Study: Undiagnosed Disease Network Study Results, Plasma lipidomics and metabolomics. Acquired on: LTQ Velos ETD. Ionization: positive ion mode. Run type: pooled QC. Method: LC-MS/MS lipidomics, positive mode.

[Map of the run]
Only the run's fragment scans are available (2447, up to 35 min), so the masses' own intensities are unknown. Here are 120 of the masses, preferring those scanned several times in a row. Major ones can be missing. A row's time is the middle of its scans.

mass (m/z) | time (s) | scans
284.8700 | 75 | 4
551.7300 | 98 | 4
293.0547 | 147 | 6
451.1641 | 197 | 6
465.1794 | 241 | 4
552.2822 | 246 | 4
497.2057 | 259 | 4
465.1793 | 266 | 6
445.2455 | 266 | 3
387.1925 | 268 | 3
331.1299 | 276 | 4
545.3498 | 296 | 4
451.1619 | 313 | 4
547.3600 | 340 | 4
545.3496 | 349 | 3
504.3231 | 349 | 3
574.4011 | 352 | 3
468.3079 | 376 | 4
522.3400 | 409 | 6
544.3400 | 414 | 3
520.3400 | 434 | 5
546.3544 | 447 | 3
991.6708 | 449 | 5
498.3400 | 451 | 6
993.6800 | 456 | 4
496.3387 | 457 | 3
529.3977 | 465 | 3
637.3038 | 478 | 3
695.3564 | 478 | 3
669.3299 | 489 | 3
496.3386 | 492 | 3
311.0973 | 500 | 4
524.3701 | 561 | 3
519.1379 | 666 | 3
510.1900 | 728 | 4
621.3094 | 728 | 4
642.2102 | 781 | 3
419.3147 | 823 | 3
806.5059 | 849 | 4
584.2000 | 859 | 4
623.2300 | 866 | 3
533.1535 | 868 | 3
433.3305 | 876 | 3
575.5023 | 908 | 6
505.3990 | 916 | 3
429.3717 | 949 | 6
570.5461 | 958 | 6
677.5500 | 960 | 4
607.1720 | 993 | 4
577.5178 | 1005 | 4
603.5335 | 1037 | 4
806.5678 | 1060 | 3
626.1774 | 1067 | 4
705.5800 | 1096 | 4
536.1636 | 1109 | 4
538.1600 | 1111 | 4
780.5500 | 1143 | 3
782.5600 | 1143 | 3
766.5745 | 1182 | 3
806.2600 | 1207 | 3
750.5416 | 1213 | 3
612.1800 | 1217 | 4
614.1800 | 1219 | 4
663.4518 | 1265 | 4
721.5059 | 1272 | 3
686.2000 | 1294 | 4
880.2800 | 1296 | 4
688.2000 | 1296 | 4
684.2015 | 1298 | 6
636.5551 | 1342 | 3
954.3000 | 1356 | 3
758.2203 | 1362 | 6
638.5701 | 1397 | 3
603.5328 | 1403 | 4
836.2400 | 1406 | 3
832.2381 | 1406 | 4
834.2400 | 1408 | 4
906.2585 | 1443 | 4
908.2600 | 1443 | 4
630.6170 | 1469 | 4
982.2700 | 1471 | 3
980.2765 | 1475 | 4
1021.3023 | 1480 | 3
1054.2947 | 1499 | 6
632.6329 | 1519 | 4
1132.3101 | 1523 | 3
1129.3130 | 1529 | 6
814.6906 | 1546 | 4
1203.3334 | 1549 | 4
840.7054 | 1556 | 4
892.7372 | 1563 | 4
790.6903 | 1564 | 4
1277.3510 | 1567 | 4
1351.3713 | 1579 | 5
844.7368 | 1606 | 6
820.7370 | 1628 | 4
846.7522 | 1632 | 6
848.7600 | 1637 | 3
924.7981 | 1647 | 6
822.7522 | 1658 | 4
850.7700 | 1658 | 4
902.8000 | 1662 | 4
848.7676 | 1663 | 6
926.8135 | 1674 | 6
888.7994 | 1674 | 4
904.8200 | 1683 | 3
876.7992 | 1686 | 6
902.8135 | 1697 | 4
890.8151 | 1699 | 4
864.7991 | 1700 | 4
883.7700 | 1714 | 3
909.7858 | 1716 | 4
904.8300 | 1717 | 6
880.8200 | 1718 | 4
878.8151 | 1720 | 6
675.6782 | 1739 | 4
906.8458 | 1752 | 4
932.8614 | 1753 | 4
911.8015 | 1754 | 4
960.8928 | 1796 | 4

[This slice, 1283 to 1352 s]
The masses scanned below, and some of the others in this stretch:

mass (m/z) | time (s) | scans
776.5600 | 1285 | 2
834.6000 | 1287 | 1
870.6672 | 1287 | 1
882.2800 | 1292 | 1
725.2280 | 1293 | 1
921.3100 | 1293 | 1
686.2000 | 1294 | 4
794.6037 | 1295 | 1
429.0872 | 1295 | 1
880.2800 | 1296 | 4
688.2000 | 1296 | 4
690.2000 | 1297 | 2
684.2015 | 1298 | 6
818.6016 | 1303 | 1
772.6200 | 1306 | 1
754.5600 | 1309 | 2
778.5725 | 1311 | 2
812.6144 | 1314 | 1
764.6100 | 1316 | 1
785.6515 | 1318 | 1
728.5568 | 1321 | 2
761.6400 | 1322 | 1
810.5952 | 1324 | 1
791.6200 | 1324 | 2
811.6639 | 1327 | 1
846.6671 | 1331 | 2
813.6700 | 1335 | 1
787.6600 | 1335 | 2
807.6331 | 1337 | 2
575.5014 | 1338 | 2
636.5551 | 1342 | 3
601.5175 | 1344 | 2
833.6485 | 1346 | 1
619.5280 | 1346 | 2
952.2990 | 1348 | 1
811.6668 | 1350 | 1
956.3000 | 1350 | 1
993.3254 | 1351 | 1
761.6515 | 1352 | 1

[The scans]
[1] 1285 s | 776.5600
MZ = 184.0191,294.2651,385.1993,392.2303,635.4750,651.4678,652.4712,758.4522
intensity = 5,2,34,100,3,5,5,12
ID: The ion is C45H79NO7P+. Confidence 0.97. Likely class: Glycerophospholipids. This scan alone may not settle the call.
Peaks:
- 652.4712 C37H67NO6P+

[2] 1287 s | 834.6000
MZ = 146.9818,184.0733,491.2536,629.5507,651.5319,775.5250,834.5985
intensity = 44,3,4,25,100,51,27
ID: Best ion formula, uncertain: C46H86NNaO8P+. Confidence 0.59.
Peaks:
- 146.9818 C2H5NaO4P+
- 629.5507 C41H73O4+
- 775.5250 C43H77NaO8P+ loss of C3H9N
- 834.5985 precursor

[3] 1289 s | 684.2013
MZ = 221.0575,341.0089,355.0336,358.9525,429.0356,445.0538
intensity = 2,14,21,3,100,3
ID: Likely siloxane background ion. This scan alone may not settle the call. Confidence 0.93.

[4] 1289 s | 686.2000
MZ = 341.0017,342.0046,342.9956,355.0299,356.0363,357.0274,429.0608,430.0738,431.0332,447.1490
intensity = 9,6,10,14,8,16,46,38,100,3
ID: Likely siloxane background ion. This scan alone may not settle the call. Confidence 0.93.

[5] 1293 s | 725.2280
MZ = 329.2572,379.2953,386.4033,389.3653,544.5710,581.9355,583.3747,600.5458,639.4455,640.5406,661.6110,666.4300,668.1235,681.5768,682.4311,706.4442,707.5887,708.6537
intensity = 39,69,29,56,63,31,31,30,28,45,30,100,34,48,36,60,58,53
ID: Best ion formula, uncertain: C33H41O18+. This scan alone may not settle the call. Much of the strong signal is not assigned to this ion.

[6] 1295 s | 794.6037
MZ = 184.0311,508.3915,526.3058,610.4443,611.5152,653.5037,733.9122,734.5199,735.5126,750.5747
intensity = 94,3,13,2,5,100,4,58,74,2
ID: Best ion formula, uncertain: C46H85NO7P+.

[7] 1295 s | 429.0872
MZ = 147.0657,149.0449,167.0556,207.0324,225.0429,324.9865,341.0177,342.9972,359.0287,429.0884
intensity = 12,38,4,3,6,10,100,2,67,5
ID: Likely siloxane background ion. Confidence 0.95.

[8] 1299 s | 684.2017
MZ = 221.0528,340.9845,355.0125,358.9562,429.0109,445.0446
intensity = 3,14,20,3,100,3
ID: Likely siloxane background ion. This scan alone may not settle the call. Confidence 0.93.

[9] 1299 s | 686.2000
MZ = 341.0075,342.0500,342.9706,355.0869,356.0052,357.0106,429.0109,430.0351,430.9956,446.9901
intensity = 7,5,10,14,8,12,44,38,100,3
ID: Likely siloxane background ion. This scan alone may not settle the call. Confidence 0.93.

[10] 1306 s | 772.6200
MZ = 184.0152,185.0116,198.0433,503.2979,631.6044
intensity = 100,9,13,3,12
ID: Tentatively the lipid PC 36:0 (C44H88NO8P, [M+H-H2O]+). This scan alone may not settle the call. Confidence 0.55.
Peaks:
- 184.0152 C7H7NO3P+
- 198.0433 C9H11O3P+•
- 631.6044 C42H79O3+

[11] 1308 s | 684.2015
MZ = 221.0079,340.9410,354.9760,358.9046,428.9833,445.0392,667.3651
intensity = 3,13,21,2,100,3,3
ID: Likely siloxane background ion. This scan alone may not settle the call. Confidence 0.93.

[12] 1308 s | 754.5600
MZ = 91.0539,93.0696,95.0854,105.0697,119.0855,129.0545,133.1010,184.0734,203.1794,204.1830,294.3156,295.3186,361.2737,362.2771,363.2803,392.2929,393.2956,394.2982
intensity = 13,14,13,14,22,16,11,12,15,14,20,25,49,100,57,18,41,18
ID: Fragments with one fitting formula: 133.1010 C10H13+, 129.0545 C6H9O3+, 119.0855 C9H11+, 105.0697 C8H9+, 95.0854 C7H11+, 93.0696 C7H9+, 91.0539 C7H7+.

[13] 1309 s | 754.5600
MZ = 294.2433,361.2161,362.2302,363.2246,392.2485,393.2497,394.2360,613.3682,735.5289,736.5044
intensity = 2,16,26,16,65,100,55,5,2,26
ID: Tentative formulas, best first: C46H76NO7+ 0.61. If right, neutral C46H75NO7, [M+H]+. Under C46H76NO7+: peaks explained: 394.2360 C25H32NO3+, 361.2161 C25H29O2+.

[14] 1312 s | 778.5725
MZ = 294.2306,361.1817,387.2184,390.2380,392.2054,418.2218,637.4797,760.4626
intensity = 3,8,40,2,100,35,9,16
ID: The ion is C45H81NO7P+. This scan alone may not settle the call.

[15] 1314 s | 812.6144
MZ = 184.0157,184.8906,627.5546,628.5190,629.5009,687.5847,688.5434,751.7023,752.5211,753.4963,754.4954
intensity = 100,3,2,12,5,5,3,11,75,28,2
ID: The ion is C46H87NO8P+. This scan alone may not settle the call. Much of the strong signal is not assigned to this ion.

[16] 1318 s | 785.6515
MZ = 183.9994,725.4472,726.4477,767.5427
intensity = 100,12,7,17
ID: Likely the lipid SM 40:2;O2 (C45H89N2O6P, [M+H]+). This scan alone may not settle the call. Confidence 0.79.
Peaks:
- 183.9994 C3H7NO6P+

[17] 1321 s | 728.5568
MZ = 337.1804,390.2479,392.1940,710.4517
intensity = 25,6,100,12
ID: Best ion formula, uncertain: C41H79NO7P+. This scan alone may not settle the call. Confidence 0.78.
Peaks:
- 337.1804 C22H25O3+

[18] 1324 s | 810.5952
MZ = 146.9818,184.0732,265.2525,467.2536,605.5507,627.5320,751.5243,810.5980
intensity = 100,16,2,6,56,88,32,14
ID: The ion is C44H86NNaO8P+. This scan alone may not settle the call. Confidence 0.91.
Peaks:
- 146.9818 C2H5NaO4P+
- 467.2536 C23H41NaO6P+
- 605.5507 C39H73O4+
- 751.5243 C41H77NaO8P+ loss of C3H9N
- 810.5980 precursor

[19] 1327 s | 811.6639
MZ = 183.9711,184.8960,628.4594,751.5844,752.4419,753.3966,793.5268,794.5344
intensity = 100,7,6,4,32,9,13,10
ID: The ion is C47H92N2O6P+. This scan alone may not settle the call. Much of the strong signal is not assigned to this ion.

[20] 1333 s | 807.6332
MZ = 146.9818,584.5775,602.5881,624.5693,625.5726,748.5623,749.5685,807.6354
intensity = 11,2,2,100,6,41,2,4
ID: Tentatively the lipid SM 40:2;O2 (C45H89N2O6P, [M+Na]+). Confidence 0.51.
Peaks:
- 146.9818 C2H5NaO4P+
- 748.5623 C42H80NNaO6P+ loss of C3H9N
- 807.6354 precursor

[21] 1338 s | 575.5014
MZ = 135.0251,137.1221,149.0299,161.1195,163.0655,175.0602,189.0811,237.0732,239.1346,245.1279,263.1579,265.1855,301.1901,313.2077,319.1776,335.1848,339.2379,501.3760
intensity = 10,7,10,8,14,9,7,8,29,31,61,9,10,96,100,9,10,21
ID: Best ion formula, uncertain: C37H67O4+. This scan alone may not settle the call. Much of the strong signal is not assigned to this ion.

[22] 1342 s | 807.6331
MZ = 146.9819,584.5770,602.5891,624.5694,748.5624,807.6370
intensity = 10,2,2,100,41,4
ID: Tentatively the lipid SM 40:2;O2 (C45H89N2O6P, [M+Na]+). Confidence 0.51.
Peaks:
- 146.9819 C2H5NaO4P+
- 748.5624 C42H80NNaO6P+ loss of C3H9N
- 807.6370 precursor

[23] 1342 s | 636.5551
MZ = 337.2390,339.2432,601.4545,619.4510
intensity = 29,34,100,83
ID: Best ion formula, uncertain: C39H74NO5+. This scan alone may not settle the call. Much of the strong signal is not assigned to this ion.

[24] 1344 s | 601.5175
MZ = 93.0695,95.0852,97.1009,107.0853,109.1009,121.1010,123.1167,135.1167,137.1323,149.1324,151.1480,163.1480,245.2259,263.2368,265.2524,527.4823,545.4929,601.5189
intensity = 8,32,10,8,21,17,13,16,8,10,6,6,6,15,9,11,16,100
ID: Best ion formula, uncertain: C39H69O4+. Confidence 0.85.
Peaks:
- 93.0695 C7H9+
- 95.0852 C7H11+
- 97.1009 C7H13+
- 107.0853 C8H11+
- 109.1009 C8H13+
- 121.1010 C9H13+
- 123.1167 C9H15+
- 135.1167 C10H15+
- 137.1323 C10H17+
- 149.1324 C11H17+
- 151.1480 C11H19+
- 163.1480 C12H19+
- 245.2259 C18H29+
- 263.2368 C18H31O+
- 265.2524 C18H33O+
- 527.4823 C36H63O2+ loss of C3H6O2
- 545.4929 C36H65O3+ loss of C3H4O
- 601.5189 precursor

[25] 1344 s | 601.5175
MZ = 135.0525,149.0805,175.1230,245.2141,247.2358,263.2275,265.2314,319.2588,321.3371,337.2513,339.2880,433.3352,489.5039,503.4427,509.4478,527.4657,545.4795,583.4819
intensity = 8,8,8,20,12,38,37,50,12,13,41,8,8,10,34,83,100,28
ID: Best ion formula, uncertain: C39H69O4+. This scan alone may not settle the call. Much of the strong signal is not assigned to this ion.

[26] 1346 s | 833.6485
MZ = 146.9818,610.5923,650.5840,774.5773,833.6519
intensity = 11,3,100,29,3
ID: Likely the lipid SM 42:3;O2 (C47H91N2O6P, [M+Na]+). Confidence 0.82.
Peaks:
- 146.9818 C2H5NaO4P+
- 774.5773 C44H82NNaO6P+ loss of C3H9N
- 833.6519 precursor

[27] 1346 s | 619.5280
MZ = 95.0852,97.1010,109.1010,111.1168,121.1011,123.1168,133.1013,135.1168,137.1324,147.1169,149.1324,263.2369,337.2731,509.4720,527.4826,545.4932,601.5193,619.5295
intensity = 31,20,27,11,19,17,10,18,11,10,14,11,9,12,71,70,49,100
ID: Ion C39H71O5+, likely [M+H]+ of C39H70O5; structure open. Confidence 0.85.
Peaks:
- 95.0852 C7H11+
- 97.1010 C7H13+
- 109.1010 C8H13+
- 111.1168 C8H15+
- 121.1011 C9H13+
- 123.1168 C9H15+
- 133.1013 C10H13+
- 135.1168 C10H15+
- 137.1324 C10H17+
- 147.1169 C11H15+
- 149.1324 C11H17+
- 263.2369 C18H31O+
- 337.2731 C21H37O3+
- 509.4720 C36H61O+
- 527.4826 C36H63O2+ loss of C3H8O3
- 545.4932 C36H65O3+ loss of C3H6O2
- 601.5193 C39H69O4+ loss of H2O
- 619.5295 precursor

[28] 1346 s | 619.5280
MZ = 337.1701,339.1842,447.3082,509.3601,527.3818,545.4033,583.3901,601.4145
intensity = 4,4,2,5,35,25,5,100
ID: The ion is C39H71O5+. This scan alone may not settle the call. Much of the strong signal is not assigned to this ion.

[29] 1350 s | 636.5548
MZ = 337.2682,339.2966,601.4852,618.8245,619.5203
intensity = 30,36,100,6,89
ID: Appears at about the same time as scan 27, and together they fit one molecule, C39H70O5, as [M+H]+ there and [M+NH4]+ here. The ion is then C39H74NO5+.

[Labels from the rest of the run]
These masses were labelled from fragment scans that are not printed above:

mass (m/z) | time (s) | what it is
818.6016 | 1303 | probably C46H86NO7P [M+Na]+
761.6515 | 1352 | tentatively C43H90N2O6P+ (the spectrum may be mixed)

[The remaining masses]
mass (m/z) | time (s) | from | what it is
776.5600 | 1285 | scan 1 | probably C45H79NO7P+
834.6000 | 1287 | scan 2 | tentatively C46H86NNaO8P+
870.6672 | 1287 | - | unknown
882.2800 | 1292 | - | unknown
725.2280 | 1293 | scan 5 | tentatively C33H41O18+ (the spectrum may be mixed)
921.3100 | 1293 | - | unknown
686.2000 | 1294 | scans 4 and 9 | probably a siloxane background ion
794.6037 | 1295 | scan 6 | tentatively C46H85NO7P+
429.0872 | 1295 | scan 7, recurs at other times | probably a siloxane background ion (perhaps background, or a peak's tail)
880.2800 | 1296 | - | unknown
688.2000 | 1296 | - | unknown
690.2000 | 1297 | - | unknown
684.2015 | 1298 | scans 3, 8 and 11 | probably a siloxane background ion
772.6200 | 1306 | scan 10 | tentatively PC 36:0, C44H88NO8P [M+H-H2O]+
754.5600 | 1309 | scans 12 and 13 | unknown
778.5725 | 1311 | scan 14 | probably C45H81NO7P+
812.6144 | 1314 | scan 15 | probably C46H87NO8P+ (the spectrum may be mixed)
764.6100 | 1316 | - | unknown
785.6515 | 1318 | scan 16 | likely SM 40:2;O2, C45H89N2O6P [M+H]+
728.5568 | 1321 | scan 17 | tentatively C41H79NO7P+
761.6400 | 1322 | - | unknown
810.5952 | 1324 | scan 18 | probably C44H86NNaO8P+
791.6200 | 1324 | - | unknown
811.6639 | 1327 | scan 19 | probably C47H92N2O6P+ (the spectrum may be mixed)
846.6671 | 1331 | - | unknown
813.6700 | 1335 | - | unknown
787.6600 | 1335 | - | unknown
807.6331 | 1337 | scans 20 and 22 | tentatively SM 40:2;O2, C45H89N2O6P [M+Na]+
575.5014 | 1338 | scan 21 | tentatively C37H67O4+ (the spectrum may be mixed)
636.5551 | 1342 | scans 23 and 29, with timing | probably [M+NH4]+ of the molecule that gives 619.5280 (C39H70O5)
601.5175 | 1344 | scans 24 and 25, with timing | probably [M+H-H2O]+ of the molecule that gives 619.5280 (C39H70O5)
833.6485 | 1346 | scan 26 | likely SM 42:3;O2, C47H91N2O6P [M+Na]+
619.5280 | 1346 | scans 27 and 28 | probably C39H70O5 [M+H]+
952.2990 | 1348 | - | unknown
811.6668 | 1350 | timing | probably [M+H]+ of the molecule that gives 833.6485 (likely SM 42:3;O2)
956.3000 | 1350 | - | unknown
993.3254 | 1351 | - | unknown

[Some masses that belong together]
- At 1346 s, 2 masses probably come from one molecule, likely SM 42:3;O2 (C47H91N2O6P): 833.6485 [M+Na]+ and 811.6668 [M+H]+.
- At 1346 s, 3 masses probably come from one molecule, C39H70O5: 619.5280 [M+H]+, 636.5551 [M+NH4]+ and 601.5175 [M+H-H2O]+.